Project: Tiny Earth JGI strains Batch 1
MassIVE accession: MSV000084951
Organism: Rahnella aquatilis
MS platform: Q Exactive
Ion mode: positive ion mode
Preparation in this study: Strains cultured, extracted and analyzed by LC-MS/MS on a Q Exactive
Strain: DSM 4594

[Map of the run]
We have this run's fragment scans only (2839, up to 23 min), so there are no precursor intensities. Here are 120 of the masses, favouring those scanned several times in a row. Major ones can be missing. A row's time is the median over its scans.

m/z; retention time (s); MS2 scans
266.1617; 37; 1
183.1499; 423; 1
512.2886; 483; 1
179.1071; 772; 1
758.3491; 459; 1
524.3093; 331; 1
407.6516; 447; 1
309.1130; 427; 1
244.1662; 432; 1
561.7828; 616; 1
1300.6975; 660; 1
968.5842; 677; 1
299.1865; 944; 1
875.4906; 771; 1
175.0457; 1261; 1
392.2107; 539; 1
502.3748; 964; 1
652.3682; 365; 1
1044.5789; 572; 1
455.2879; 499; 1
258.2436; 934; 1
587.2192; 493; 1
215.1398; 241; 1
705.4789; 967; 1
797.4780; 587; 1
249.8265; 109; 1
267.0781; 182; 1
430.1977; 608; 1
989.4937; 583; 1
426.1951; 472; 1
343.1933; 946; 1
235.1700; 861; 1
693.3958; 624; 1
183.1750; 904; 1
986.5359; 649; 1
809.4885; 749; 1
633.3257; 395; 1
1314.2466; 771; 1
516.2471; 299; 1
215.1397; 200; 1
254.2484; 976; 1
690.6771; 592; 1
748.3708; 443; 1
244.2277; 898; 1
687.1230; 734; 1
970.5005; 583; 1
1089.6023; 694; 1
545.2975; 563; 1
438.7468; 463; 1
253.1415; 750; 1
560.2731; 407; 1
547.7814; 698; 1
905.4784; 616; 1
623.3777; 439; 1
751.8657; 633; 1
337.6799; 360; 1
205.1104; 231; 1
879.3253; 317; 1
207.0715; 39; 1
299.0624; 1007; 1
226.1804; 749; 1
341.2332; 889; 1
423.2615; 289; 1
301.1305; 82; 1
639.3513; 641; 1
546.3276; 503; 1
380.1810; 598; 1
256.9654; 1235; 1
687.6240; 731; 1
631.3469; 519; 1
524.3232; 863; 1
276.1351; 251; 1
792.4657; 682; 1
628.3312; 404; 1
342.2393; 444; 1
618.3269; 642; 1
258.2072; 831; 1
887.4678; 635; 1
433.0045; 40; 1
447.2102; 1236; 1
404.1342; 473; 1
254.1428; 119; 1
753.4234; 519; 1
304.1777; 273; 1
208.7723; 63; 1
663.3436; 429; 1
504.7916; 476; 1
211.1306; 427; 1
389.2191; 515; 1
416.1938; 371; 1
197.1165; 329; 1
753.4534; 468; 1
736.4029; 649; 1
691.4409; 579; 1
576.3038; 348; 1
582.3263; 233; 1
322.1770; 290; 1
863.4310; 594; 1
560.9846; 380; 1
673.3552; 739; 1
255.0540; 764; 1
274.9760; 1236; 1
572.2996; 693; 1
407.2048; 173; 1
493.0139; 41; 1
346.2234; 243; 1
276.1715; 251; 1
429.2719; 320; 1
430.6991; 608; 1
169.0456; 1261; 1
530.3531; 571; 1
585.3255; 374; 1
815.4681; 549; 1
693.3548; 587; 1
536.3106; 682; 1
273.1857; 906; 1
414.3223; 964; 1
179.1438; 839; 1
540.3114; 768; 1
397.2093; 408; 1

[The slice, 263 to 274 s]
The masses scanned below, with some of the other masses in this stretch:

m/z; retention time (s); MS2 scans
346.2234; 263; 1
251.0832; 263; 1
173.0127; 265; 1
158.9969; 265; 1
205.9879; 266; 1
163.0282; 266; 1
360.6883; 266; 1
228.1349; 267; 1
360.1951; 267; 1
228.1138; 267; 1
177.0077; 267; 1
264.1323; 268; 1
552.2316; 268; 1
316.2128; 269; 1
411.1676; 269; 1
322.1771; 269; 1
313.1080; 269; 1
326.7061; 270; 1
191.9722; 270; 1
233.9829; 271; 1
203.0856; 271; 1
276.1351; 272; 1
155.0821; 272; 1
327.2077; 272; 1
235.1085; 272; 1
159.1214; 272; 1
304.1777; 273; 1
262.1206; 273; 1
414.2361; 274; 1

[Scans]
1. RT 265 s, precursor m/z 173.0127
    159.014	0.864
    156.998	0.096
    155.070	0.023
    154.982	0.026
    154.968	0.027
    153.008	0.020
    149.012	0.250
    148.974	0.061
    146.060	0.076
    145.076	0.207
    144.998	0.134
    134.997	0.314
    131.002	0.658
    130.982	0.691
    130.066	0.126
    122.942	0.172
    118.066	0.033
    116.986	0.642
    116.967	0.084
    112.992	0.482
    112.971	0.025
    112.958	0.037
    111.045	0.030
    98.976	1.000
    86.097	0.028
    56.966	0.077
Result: Reads as calcium adduct ion (CaC5H9O4+).

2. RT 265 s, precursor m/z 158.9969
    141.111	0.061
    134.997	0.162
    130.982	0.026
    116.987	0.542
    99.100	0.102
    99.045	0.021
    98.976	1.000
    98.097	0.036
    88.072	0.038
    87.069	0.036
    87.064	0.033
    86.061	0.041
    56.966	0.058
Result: Reads as inorganic or metal-containing ion.

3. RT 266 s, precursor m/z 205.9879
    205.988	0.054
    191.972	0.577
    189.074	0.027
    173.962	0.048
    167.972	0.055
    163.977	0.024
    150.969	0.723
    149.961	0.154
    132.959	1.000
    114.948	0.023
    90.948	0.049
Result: Reads as inorganic or metal-containing ion.

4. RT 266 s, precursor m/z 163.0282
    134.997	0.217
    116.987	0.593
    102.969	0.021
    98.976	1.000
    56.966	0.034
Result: Reads as inorganic or metal-containing ion.

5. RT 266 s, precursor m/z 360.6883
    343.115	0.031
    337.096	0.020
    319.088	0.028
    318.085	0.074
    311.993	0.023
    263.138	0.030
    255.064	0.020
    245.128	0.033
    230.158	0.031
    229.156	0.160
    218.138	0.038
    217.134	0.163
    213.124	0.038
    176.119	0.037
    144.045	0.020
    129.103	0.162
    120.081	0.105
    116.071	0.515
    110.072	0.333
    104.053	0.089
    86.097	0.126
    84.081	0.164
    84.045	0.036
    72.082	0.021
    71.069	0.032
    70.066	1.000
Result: Fragments with one fitting formula: 129.103 C6H13N2O+, 120.081 C8H10N+, 116.071 C5H10NO2+, 110.072 C5H8N3+, 86.097 C5H12N+, 84.081 C5H10N+. Formula: undetermined. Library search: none.

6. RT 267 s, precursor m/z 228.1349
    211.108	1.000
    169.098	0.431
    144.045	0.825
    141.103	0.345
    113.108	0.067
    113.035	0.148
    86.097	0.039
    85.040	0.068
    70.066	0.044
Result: C10H18N3O3+; most likely C10H17N3O3 as [M+H]+. No structure assigned. Likely class: Carboxylic acids and derivatives.
Structure candidates for C10H17N3O3 [M+H]+, most likely first:
  Cordycedipeptide A, CCC(C)C1NC(=O)C(CC(N)=O)NC1=O: 39%
  CC(C)CC1NC(=O)C(CC(N)=O)NC1=O: 20%
  not listed: 41%
Assigned peaks:
  70.066 C4H8N+
  85.040 C3H5N2O+
  113.035 C4H5N2O2+
  113.108 C6H13N2+
  141.103 C7H13N2O+ (C3H5NO2 lost)
  169.098 C8H13N2O2+ (C2H5NO lost)
  211.108 C10H15N2O3+ (NH3 lost)

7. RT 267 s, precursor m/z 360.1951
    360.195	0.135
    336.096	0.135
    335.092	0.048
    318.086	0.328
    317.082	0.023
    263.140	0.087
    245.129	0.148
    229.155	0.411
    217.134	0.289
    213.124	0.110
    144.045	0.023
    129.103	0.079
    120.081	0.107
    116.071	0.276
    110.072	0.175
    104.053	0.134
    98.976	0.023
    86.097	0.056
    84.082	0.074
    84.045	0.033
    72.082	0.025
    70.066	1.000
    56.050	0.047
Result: C16H30N3O4S+; most likely C16H29N3O4S as [M+H]+. No structure assigned. This scan alone may not settle the call.
Structure candidates for C16H29N3O4S [M+H]+, most likely first:
  Met-Pro-Leu, CSCCC(N)C(=O)N1CCCC1C(=O)NC(CC(C)C)C(=O)O: 14%
  Met-Pro-Ile, CCC(C)C(NC(=O)C1CCCN1C(=O)C(N)CCSC)C(=O)O: 12%
  not listed: 74%
Assigned peaks:
  56.050 C3H6N+
  70.066 C4H8N+
  84.082 C5H10N+
  86.097 C5H12N+
  104.053 C4H10NS+
  110.072 C5H8N3+
  116.071 C5H10NO2+
  120.081 C8H10N+
  129.103 C6H13N2O+
  213.124 C10H17N2O3+
  217.134 C13H17N2O+
  229.155 C11H21N2O3+
  245.129 C14H17N2O2+
  263.140 C14H19N2O3+
  360.195 C16H30N3O4S+ precursor

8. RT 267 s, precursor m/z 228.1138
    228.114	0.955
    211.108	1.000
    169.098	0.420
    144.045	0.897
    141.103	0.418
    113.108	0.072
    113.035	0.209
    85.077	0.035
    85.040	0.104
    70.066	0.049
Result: C13H14N3O+; most likely C13H13N3O as [M+H]+. No structure assigned.

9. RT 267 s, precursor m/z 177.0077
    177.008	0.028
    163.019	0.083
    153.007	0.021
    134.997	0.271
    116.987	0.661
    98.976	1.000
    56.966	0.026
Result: Reads as calcium adduct ion (CaC4H9O5+).

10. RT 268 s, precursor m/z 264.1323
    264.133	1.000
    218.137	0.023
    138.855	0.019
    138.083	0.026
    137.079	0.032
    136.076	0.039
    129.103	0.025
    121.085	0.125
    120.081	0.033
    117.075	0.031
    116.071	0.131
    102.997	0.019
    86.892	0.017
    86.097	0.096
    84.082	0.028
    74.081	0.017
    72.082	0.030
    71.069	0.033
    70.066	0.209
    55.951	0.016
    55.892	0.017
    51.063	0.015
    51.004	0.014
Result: [M+Na]+ of C11H19N3O3; a weak lead is CC(C)CC1NC(=O)C(CCC(N)=O)NC1=O or something close to it. Likely class: Carboxylic acids and derivatives. This ion alone may not settle the call.
Assigned peaks:
  70.066 C4H8N+
  72.082 C4H10N+
  84.082 C5H10N+
  86.097 C5H12N+
  116.071 C5H10NO2+
  120.081 C8H10N+
  129.103 C6H13N2O+
  136.076 C8H10NO+
  264.133 C11H19N3NaO3+ precursor

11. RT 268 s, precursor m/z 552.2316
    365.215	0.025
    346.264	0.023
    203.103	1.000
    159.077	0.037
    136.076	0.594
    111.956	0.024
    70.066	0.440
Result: [M+H]+ of C24H33N5O10; a weak lead is CC(NC(=O)C(N)CC(=O)O)C(=O)NC(Cc1ccc(O)cc1)C(=O)N1CCCC1C(=O)NC(CO)C(=O)O or something close to it. Likely class: Polypeptides.
Structure candidates for C24H33N5O10 [M+H]+, most likely first:
  CC(NC(=O)C(N)CC(=O)O)C(=O)NC(Cc1ccc(O)cc1)C(=O)N1CCCC1C(=O)NC(CO)C(=O)O: 24%
  NCC(=O)NC(CCC(=O)O)C(=O)NC(Cc1ccc(O)cc1)C(=O)N1CCCC1C(=O)NC(CO)C(=O)O (in silico): 3%
  not listed: 73%
Assigned peaks:
  70.066 C4H8N+
  136.076 C8H10NO+
  203.103 C8H15N2O4+

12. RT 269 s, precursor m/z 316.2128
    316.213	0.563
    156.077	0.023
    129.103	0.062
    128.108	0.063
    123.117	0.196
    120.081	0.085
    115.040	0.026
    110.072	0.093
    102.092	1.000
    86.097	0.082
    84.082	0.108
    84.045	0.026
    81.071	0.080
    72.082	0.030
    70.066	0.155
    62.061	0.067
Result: C16H30NO5+; most likely C16H29NO5 as [M+H]+. No structure assigned. Likely class: Fatty Acyls.
Structure candidates for C16H29NO5 [M+H]+, most likely first:
  COC(=O)CCC(=O)OCCN1C(C)(C)CC(O)CC1(C)C: 8%
  CC1(C)CC(OC(=O)CCCC(=O)O)CC(C)(C)N1CCO (in silico): 4%
  COC(=O)CCC(=O)OC1CC(C)(C)N(CCO)C(C)(C)C1 (in silico): 4%
  not listed: 84%
Assigned peaks:
  62.061 C2H8NO+
  70.066 C4H8N+
  81.071 C6H9+
  84.082 C5H10N+
  86.097 C5H12N+
  102.092 C5H12NO+
  120.081 C8H10N+
  123.117 C9H15+
  128.108 C7H14NO+
  316.213 C16H30NO5+ precursor

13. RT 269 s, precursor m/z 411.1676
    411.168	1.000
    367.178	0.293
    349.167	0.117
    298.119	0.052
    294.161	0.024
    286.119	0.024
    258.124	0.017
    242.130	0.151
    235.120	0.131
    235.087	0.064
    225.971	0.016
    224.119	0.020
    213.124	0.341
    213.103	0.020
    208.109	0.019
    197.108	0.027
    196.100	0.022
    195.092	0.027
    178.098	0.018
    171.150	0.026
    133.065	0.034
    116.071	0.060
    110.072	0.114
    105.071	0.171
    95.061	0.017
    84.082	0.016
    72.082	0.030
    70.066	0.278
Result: Mass differences fit CO2 to 367.178. Fragments with one fitting formula: 171.150 C9H19N2O+, 116.071 C5H10NO2+, 110.072 C5H8N3+, 105.071 C8H9+. Formula: undetermined. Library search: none.

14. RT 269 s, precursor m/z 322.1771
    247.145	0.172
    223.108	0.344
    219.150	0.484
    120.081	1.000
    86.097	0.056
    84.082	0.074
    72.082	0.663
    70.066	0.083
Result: [M+H]+ of C16H23N3O4; probably Val-Phe-Gly, CC(C)C(N)C(=O)NC(Cc1ccccc1)C(=O)NCC(=O)O or a near isomer. Likely class: Polypeptides.
Assigned peaks:
  70.066 C4H8N+
  72.082 C4H10N+
  84.082 C5H10N+
  86.097 C5H12N+
  120.081 C8H10N+
  219.150 C13H19N2O+
  223.108 C11H15N2O3+ (C5H9NO lost)
  247.145 C14H19N2O2+ (C2H5NO2 lost)

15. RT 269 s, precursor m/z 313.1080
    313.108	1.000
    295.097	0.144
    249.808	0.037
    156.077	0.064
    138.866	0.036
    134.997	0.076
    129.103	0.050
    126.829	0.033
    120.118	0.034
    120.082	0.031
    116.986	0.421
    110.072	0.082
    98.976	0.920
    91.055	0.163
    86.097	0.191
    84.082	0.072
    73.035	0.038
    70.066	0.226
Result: Mass differences fit H2O to 295.097. Fragments with one fitting formula: 156.077 C6H10N3O2+, 129.103 C6H13N2O+, 110.072 C5H8N3+, 91.055 C7H7+, 86.097 C5H12N+. Formula: undetermined. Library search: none.

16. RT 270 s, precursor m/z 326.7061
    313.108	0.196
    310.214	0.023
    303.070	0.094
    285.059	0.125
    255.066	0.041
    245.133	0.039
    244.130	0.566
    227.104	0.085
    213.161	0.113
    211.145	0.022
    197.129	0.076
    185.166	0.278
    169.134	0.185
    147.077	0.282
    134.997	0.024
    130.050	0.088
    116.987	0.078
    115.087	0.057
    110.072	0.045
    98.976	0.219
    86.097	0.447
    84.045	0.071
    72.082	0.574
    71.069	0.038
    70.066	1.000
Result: Fragments with one fitting formula: 115.087 C5H11N2O+, 86.097 C5H12N+. Formula: undetermined. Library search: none.

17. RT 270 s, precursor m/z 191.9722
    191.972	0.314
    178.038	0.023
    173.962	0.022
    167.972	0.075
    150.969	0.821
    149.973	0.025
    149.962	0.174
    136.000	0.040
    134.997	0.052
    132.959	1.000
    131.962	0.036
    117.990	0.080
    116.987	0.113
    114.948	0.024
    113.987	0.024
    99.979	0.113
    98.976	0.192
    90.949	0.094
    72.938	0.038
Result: Reads as inorganic or metal-containing ion.

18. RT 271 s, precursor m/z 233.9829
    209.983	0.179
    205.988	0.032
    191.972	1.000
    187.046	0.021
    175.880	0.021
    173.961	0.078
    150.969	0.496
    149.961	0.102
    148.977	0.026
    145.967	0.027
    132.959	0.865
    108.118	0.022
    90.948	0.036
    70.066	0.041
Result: Reads as inorganic or metal-containing ion.

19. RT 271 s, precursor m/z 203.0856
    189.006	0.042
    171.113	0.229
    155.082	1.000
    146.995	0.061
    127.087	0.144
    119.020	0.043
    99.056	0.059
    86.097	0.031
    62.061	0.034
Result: C8H15N2O2S+; most likely C8H14N2O2S as [M+H]+. No structure assigned.
Assigned peaks:
  99.056 C4H7N2O+
  127.087 C6H11N2O+ (C2H4OS lost)
  155.082 C7H11N2O2+ (CH4S lost)
  171.113 C8H15N2O2+ (S lost)

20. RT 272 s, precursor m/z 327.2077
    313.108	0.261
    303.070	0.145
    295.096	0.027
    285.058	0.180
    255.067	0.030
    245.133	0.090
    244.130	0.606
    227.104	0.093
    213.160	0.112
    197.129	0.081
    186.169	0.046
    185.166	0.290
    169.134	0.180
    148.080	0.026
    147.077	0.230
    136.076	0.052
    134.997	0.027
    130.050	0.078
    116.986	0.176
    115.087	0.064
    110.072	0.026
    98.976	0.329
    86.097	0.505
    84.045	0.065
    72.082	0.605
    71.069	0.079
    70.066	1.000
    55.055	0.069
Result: Fragments with one fitting formula: 169.134 C9H17N2O+, 136.076 C8H10NO+, 115.087 C5H11N2O+, 86.097 C5H12N+. Formula: undetermined. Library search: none.

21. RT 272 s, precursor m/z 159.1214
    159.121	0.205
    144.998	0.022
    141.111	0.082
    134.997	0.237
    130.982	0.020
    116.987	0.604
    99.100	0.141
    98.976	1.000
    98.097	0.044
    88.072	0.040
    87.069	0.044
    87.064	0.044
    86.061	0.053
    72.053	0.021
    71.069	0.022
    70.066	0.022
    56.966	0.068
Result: Composition C8H16NO2+; not identified further. What was isolated is the M+1 isotope of that ion.

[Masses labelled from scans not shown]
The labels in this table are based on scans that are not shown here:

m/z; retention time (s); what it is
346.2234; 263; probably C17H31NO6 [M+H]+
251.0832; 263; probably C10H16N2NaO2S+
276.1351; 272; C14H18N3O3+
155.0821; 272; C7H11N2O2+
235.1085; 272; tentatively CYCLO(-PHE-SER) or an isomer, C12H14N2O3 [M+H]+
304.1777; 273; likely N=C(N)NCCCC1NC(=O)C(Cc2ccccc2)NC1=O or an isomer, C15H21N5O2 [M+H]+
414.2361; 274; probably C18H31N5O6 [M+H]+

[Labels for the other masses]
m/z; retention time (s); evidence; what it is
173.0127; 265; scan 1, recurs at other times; probably a calcium adduct ion (perhaps background, or a peak's tail)
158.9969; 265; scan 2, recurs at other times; probably an inorganic or metal-containing ion (perhaps background, or a peak's tail)
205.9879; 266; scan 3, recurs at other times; probably an inorganic or metal-containing ion (perhaps background, or a peak's tail)
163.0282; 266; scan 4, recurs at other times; probably an inorganic or metal-containing ion (perhaps background, or a peak's tail)
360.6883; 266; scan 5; unknown
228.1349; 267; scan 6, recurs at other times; probably C10H17N3O3 [M+H]+ (perhaps background, or a peak's tail)
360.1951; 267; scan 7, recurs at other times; probably C16H29N3O4S [M+H]+ (perhaps background, or a peak's tail)
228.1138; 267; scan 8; probably C13H13N3O [M+H]+
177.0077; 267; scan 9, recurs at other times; probably a calcium adduct ion (perhaps background, or a peak's tail)
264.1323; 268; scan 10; tentatively CC(C)CC1NC(=O)C(CCC(N)=O)NC1=O or an isomer, C11H19N3O3 [M+Na]+
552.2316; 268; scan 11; tentatively CC(NC(=O)C(N)CC(=O)O)C(=O)NC(Cc1ccc(O)cc1)C(=O)N1CCCC1C(=O)NC(CO)C(=O)O or an isomer, C24H33N5O10 [M+H]+
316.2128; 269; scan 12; probably C16H29NO5 [M+H]+
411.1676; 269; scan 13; unknown
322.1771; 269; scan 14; likely Val-Phe-Gly or an isomer, C16H23N3O4 [M+H]+
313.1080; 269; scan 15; unknown
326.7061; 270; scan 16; unknown
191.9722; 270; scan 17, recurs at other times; probably an inorganic or metal-containing ion (perhaps background, or a peak's tail)
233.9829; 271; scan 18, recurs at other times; probably an inorganic or metal-containing ion (perhaps background, or a peak's tail)
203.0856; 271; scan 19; probably C8H14N2O2S [M+H]+
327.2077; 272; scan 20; unknown
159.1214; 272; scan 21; perhaps an isotope peak of C8H16NO2+
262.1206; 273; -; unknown